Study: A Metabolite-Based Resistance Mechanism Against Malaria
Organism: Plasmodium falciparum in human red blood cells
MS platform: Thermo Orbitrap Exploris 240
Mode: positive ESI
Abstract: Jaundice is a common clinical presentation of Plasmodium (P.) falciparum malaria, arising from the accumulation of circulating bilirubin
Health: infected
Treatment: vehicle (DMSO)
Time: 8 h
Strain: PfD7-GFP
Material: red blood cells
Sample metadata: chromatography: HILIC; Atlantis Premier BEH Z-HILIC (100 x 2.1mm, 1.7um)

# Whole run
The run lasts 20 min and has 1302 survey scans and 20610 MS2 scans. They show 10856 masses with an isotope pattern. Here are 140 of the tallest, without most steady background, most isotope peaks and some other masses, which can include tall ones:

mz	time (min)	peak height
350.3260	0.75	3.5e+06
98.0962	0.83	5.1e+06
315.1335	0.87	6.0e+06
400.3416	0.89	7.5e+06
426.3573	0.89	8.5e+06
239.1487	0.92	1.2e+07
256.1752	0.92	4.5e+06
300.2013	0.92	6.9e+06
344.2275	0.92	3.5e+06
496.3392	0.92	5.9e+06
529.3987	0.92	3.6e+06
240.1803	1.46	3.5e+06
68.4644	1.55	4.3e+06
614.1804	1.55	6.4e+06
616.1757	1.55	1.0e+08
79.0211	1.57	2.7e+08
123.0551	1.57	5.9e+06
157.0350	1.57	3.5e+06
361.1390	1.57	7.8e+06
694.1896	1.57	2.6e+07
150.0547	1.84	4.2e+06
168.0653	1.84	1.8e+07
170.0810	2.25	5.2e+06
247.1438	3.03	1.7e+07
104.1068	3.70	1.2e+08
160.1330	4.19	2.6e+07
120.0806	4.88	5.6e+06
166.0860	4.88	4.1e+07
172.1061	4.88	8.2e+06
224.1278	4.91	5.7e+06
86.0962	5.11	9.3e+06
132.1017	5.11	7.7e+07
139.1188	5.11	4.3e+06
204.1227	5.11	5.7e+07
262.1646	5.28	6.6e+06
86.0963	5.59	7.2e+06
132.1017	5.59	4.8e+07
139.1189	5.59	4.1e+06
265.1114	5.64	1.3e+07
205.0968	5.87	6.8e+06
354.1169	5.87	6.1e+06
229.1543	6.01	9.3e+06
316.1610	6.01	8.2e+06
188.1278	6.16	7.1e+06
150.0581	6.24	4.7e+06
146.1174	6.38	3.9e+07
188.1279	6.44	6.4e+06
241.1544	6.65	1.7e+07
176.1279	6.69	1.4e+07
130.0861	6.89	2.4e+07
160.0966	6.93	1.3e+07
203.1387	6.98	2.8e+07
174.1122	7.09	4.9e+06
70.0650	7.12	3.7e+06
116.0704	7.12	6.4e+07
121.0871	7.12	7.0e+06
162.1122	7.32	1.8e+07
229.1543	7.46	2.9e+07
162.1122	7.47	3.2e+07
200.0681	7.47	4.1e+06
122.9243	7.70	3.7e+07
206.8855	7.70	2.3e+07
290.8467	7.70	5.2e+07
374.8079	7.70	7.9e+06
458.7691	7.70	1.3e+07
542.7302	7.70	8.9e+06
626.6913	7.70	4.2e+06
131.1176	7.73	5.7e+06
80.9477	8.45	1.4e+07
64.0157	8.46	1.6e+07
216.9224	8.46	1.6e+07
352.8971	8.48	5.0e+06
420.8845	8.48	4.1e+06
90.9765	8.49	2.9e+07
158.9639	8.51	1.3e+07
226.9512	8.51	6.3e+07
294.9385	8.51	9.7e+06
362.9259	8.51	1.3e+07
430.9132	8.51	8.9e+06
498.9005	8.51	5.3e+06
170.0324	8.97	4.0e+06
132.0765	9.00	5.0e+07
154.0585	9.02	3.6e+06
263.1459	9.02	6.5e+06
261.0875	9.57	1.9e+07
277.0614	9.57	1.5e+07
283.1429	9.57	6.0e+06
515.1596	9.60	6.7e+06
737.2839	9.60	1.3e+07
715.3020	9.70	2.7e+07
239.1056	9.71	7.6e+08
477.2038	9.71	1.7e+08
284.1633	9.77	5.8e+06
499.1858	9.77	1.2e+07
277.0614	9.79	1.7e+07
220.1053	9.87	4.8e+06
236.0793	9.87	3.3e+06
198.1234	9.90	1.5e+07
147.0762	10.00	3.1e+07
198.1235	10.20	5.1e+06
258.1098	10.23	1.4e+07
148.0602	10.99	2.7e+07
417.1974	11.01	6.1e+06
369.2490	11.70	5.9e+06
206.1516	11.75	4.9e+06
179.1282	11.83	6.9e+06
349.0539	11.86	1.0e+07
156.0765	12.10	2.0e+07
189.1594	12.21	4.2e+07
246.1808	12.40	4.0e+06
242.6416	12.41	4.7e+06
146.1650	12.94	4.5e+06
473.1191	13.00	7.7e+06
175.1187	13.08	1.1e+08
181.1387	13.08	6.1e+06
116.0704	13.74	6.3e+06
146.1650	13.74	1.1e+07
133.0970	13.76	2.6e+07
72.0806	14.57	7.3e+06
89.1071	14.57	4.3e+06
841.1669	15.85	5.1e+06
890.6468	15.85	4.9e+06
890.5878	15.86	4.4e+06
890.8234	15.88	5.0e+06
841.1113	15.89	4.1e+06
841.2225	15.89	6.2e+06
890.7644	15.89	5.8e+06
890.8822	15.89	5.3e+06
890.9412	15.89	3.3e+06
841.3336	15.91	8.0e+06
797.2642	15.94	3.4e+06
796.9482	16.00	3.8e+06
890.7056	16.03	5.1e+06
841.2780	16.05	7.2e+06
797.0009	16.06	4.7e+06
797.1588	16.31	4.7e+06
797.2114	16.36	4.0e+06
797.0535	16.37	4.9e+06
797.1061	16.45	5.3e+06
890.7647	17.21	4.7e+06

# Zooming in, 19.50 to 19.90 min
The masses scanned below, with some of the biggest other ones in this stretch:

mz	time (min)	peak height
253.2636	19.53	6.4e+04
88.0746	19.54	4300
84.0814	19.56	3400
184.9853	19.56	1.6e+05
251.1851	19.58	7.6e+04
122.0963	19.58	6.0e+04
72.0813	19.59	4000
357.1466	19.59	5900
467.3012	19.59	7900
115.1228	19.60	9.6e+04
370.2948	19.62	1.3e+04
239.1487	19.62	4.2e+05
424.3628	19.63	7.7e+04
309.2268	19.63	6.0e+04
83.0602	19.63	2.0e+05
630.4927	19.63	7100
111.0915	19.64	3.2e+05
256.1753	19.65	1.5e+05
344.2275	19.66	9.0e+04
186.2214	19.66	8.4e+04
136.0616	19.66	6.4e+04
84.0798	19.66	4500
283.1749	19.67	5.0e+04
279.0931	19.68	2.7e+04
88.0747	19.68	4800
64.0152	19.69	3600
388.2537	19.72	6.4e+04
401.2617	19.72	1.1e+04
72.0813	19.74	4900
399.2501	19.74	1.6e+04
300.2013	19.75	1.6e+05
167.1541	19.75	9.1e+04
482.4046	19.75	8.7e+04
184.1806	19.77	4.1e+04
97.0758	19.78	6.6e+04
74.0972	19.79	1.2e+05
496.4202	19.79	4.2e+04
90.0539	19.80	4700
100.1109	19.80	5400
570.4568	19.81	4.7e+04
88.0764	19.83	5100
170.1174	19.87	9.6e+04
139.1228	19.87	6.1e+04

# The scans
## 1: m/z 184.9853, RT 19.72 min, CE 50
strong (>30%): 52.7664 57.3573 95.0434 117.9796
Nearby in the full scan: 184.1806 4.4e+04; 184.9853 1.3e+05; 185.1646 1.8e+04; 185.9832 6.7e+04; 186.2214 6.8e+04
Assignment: Reads as inorganic or metal-containing ion. This scan alone may not settle the call.

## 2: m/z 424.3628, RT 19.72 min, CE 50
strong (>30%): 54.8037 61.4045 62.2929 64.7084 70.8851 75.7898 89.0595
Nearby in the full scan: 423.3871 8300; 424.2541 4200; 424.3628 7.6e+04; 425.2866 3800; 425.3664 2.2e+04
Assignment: Tentative composition C22H50NO6+. This scan alone may not settle the call. Much of the strong signal is not assigned to this ion.

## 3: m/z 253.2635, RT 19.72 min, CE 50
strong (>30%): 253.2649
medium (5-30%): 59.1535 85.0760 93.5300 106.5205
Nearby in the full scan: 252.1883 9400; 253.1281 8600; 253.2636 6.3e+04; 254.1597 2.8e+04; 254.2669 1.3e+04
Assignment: Tentative composition C16H33N2+. This scan alone may not settle the call.

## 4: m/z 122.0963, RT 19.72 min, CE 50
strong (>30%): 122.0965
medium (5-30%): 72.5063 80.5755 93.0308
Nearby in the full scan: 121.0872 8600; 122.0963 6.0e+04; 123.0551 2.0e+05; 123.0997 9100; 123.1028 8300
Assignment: Tentative composition C8H12N+. Another ion of the same compound would help confirm this.

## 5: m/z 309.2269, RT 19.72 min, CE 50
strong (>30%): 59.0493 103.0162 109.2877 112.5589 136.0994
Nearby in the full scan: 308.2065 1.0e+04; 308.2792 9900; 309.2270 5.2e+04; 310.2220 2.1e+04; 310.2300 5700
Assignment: Ion formula C15H33O6+; adduct and structure open. This scan alone may not settle the call. Much of the strong signal is not assigned to this ion.

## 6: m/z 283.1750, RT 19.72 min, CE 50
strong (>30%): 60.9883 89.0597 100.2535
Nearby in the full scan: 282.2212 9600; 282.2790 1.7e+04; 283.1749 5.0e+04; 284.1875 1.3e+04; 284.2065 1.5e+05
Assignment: Ion formula C12H27O7+; adduct and structure open. This scan alone may not settle the call. Much of the strong signal is not assigned to this ion.

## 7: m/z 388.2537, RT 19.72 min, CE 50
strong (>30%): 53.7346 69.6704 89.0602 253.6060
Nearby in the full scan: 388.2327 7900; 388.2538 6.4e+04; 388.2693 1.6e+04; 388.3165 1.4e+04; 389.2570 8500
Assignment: Tentative composition C16H38NO9+. This scan alone may not settle the call. Much of the strong signal is not assigned to this ion.

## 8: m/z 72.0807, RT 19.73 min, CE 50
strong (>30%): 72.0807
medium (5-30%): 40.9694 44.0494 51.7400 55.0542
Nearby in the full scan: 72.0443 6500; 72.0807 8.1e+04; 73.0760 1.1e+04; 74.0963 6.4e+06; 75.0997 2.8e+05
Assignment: C4H10N+; most likely C4H9N as [M+H]+. No structure assigned.
Peak assignments: 44.0494: C2H6N+ (C2H4 lost); 55.0542: C4H7+ (NH3 lost); 72.0807: precursor
Chance of each structure for C4H9N [M+H]+: 0.18 Pyrrolidine, C1CCNC1; 0.82 other

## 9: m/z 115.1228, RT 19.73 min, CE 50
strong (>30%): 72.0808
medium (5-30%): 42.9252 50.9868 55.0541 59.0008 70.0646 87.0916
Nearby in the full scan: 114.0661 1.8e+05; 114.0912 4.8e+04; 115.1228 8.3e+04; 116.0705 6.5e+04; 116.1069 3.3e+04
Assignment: C6H15N2+; most likely C6H14N2 as [M+H]+. No structure assigned.
Peak assignments: 55.0541: C4H7+ (C2H8N2 lost); 70.0646: C4H8N+ (C2H7N lost); 72.0808: C4H10N+ (C2H5N lost); 87.0916: C4H11N2+ (C2H4 lost)
Chance of each structure for C6H14N2 [M+H]+: 0.05 2,4,5-trimethylimidazolidine, CC1NC(C)C(C)N1; 0.04 2-methyl-1,3-diazepane, CC1NCCCCN1; 0.04 N'-ethenylbutane-1,4-diamine, C=CNCCCCN; 0.03 2-(aziridin-1-yl)-2-methylpropan-1-amine, CC(C)(CN)N1CC1; 0.84 other

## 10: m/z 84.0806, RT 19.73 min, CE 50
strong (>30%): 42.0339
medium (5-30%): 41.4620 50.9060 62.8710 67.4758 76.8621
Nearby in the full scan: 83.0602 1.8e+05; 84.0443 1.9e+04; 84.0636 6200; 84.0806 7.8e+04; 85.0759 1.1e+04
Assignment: Ion formula C5H10N+; adduct and structure open. Possibly formed in the source.
Peak assignments: 42.0339: C2H4N+ (C3H6 lost)

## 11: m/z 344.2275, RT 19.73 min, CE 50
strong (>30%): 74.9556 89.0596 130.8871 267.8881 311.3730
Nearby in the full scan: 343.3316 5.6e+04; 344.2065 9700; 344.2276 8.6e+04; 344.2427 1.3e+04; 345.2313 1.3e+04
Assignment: [M+NH4]+ of C14H30O8, probably heptaethylene glycol, OCCOCCOCCOCCOCCOCCOCCO. Much of the strong signal is not assigned to this ion.

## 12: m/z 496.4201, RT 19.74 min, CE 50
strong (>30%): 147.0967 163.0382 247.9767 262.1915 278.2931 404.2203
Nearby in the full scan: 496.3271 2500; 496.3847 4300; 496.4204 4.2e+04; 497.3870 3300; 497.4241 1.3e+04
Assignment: Tentative composition C26H58NO7+. This scan alone may not settle the call. Much of the strong signal is not assigned to this ion.

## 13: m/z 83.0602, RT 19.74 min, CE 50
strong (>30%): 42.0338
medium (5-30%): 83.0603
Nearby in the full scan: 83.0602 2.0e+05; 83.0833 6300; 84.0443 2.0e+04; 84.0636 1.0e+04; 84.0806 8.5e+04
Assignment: Ion formula C4H7N2+; adduct and structure open. This scan alone may not settle the call.
Peak assignments: 42.0338: C2H4N+ (C2H3N lost); 83.0603: precursor

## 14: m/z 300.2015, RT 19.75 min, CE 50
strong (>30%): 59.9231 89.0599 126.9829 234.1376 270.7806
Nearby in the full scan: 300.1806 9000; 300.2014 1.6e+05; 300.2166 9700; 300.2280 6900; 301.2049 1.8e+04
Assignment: Ion formula C12H30NO7+; adduct and structure open. Another ion of the same compound would help confirm this. Much of the strong signal is not assigned to this ion.

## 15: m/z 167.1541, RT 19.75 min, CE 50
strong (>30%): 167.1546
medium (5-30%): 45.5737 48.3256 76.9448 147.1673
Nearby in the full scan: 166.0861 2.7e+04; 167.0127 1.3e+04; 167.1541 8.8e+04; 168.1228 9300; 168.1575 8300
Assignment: Tentative composition C10H19N2+. Another ion of the same compound would help confirm this.

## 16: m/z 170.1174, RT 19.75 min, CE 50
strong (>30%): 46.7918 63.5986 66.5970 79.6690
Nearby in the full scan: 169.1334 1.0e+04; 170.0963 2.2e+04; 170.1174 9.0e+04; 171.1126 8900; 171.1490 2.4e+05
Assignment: Ion formula C9H16NO2+; adduct and structure open. This scan alone may not settle the call. Much of the strong signal is not assigned to this ion.

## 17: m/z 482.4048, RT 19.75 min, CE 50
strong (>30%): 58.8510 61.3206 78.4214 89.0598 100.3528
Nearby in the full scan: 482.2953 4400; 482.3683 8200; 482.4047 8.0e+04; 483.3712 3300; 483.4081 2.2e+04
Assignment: Ion formula C25H56NO7+; adduct and structure open. This scan alone may not settle the call. Much of the strong signal is not assigned to this ion.

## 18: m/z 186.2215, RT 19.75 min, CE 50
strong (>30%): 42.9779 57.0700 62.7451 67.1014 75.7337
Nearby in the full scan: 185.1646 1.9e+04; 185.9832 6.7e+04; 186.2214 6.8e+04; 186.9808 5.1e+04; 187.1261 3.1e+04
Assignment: Ion formula C12H28N+; adduct and structure open. This scan alone may not settle the call. Much of the strong signal is not assigned to this ion. The spectrum may be mixed.

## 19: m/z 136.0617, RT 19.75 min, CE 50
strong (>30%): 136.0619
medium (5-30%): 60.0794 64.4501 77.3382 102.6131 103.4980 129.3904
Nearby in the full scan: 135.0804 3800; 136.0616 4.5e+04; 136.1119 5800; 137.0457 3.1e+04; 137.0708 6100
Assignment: Ion formula C5H6N5+; adduct and structure open. This scan alone may not settle the call.

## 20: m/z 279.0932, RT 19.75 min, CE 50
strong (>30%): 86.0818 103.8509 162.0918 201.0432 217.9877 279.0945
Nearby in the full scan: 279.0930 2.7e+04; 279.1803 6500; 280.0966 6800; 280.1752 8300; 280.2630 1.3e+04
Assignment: Tentative composition C18H16OP+. This scan alone may not settle the call. Much of the strong signal is not assigned to this ion.

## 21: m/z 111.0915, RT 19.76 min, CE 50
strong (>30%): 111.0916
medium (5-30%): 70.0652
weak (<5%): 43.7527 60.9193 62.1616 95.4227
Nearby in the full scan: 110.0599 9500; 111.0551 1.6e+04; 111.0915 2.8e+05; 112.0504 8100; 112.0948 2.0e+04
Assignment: Ion formula C6H11N2+; adduct and structure open. This scan alone may not settle the call.
Peak assignments: 70.0652: C4H8N+ (C2H3N lost); 111.0916: precursor

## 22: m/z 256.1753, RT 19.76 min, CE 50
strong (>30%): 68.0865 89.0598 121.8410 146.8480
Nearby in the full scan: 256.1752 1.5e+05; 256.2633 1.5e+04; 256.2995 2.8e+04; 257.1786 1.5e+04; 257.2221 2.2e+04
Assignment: Ion formula C10H26NO6+; adduct and structure open. Another ion of the same compound would help confirm this.

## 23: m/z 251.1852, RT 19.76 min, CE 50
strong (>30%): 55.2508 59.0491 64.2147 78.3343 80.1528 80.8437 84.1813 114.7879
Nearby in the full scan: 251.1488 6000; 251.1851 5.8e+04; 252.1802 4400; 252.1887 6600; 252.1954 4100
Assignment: Ion formula C12H27O5+; adduct and structure open. This scan alone may not settle the call. Much of the strong signal is not assigned to this ion.

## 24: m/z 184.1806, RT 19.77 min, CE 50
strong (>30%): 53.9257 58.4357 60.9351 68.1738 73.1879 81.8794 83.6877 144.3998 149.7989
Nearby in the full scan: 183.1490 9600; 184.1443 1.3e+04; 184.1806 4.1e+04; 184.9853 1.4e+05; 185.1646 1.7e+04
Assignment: Tentative composition C10H22N3+. This scan alone may not settle the call. Much of the strong signal is not assigned to this ion. The spectrum may be mixed.

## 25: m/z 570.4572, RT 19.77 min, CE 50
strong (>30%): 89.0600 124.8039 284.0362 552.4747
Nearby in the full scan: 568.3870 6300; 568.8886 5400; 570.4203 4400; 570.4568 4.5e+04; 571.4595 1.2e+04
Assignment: Tentative composition C29H64NO9+. This scan alone may not settle the call.

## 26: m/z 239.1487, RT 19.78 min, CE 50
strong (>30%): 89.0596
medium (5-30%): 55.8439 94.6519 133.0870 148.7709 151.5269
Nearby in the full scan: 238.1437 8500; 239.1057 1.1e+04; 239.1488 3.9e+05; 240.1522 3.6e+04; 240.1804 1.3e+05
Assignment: [M+H]+ of C10H22O6; best candidate, uncertain: pentaethylene glycol, OCCOCCOCCOCCOCCO. This scan alone may not settle the call.
Peak assignments: 89.0596: C4H9O2+
Chance of each structure for C10H22O6 [M+H]+: 0.61 pentaethylene glycol, OCCOCCOCCOCCOCCO; 0.39 other

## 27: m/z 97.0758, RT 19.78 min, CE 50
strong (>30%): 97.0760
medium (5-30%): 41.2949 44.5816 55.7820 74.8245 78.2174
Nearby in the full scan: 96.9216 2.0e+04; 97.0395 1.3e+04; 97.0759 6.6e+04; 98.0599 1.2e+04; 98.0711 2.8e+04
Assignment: Tentative composition C5H9N2+. This scan alone may not settle the call.

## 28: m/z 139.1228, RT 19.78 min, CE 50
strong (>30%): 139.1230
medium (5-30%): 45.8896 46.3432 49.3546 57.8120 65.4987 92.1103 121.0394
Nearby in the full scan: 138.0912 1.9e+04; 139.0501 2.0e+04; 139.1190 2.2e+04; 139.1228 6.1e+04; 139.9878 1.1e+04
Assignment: Ion formula C8H15N2+; adduct and structure open. This scan alone may not settle the call.

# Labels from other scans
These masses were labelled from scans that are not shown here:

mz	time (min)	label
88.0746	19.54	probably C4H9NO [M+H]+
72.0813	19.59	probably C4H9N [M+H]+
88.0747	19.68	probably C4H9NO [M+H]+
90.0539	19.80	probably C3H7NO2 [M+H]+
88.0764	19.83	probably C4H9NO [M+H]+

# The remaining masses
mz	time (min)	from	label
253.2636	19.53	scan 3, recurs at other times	tentatively C16H33N2+ (perhaps background, or a peak's tail)
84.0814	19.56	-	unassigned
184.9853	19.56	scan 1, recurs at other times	probably an inorganic or metal-containing ion (perhaps background, or a peak's tail)
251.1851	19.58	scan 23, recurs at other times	probably C12H27O5+ (the spectrum may be mixed) (perhaps background, or a peak's tail)
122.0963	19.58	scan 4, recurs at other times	tentatively C8H12N+ (perhaps background, or a peak's tail)
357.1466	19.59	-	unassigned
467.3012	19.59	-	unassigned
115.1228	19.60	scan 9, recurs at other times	probably C6H14N2 [M+H]+ (perhaps background, or a peak's tail)
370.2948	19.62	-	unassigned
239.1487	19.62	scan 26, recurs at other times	tentatively pentaethylene glycol, C10H22O6 [M+H]+, usually a lab contaminant (perhaps background, or a peak's tail)
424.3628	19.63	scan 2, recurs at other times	tentatively C22H50NO6+ (the spectrum may be mixed) (perhaps background, or a peak's tail)
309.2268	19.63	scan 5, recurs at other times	probably C15H33O6+ (the spectrum may be mixed) (perhaps background, or a peak's tail)
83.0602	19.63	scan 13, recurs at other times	probably C4H7N2+ (perhaps background, or a peak's tail)
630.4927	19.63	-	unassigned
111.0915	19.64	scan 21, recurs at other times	probably C6H11N2+ (perhaps background, or a peak's tail)
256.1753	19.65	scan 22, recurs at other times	probably C10H26NO6+ (perhaps background, or a peak's tail)
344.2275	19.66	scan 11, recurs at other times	likely heptaethylene glycol, C14H30O8 [M+NH4]+ (the spectrum may be mixed), usually a lab contaminant (perhaps background, or a peak's tail)
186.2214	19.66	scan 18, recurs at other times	probably C12H28N+ (the spectrum may be mixed) (perhaps background, or a peak's tail)
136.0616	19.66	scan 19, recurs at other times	probably C5H6N5+ (perhaps background, or a peak's tail)
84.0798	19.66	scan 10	C5H10N+
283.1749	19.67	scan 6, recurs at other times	probably C12H27O7+ (the spectrum may be mixed) (perhaps background, or a peak's tail)
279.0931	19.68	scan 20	tentatively C18H16OP+ (the spectrum may be mixed)
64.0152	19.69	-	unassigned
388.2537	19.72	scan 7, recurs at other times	tentatively C16H38NO9+ (the spectrum may be mixed) (perhaps background, or a peak's tail)
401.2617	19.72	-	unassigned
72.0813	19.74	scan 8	probably C4H9N [M+H]+
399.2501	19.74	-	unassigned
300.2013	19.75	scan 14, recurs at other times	probably C12H30NO7+ (the spectrum may be mixed) (perhaps background, or a peak's tail)
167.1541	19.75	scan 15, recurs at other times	tentatively C10H19N2+ (perhaps background, or a peak's tail)
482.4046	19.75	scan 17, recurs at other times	probably C25H56NO7+ (the spectrum may be mixed) (perhaps background, or a peak's tail)
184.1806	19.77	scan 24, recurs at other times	tentatively C10H22N3+ (the spectrum may be mixed) (perhaps background, or a peak's tail)
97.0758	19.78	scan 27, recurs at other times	tentatively C5H9N2+ (perhaps background, or a peak's tail)
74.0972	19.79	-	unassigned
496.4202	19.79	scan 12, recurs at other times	tentatively C26H58NO7+ (the spectrum may be mixed) (perhaps background, or a peak's tail)
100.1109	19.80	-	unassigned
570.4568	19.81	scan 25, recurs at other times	tentatively C29H64NO9+ (perhaps background, or a peak's tail)
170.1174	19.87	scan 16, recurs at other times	probably C9H16NO2+ (the spectrum may be mixed) (perhaps background, or a peak's tail)
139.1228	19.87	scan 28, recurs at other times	probably C8H15N2+ (perhaps background, or a peak's tail)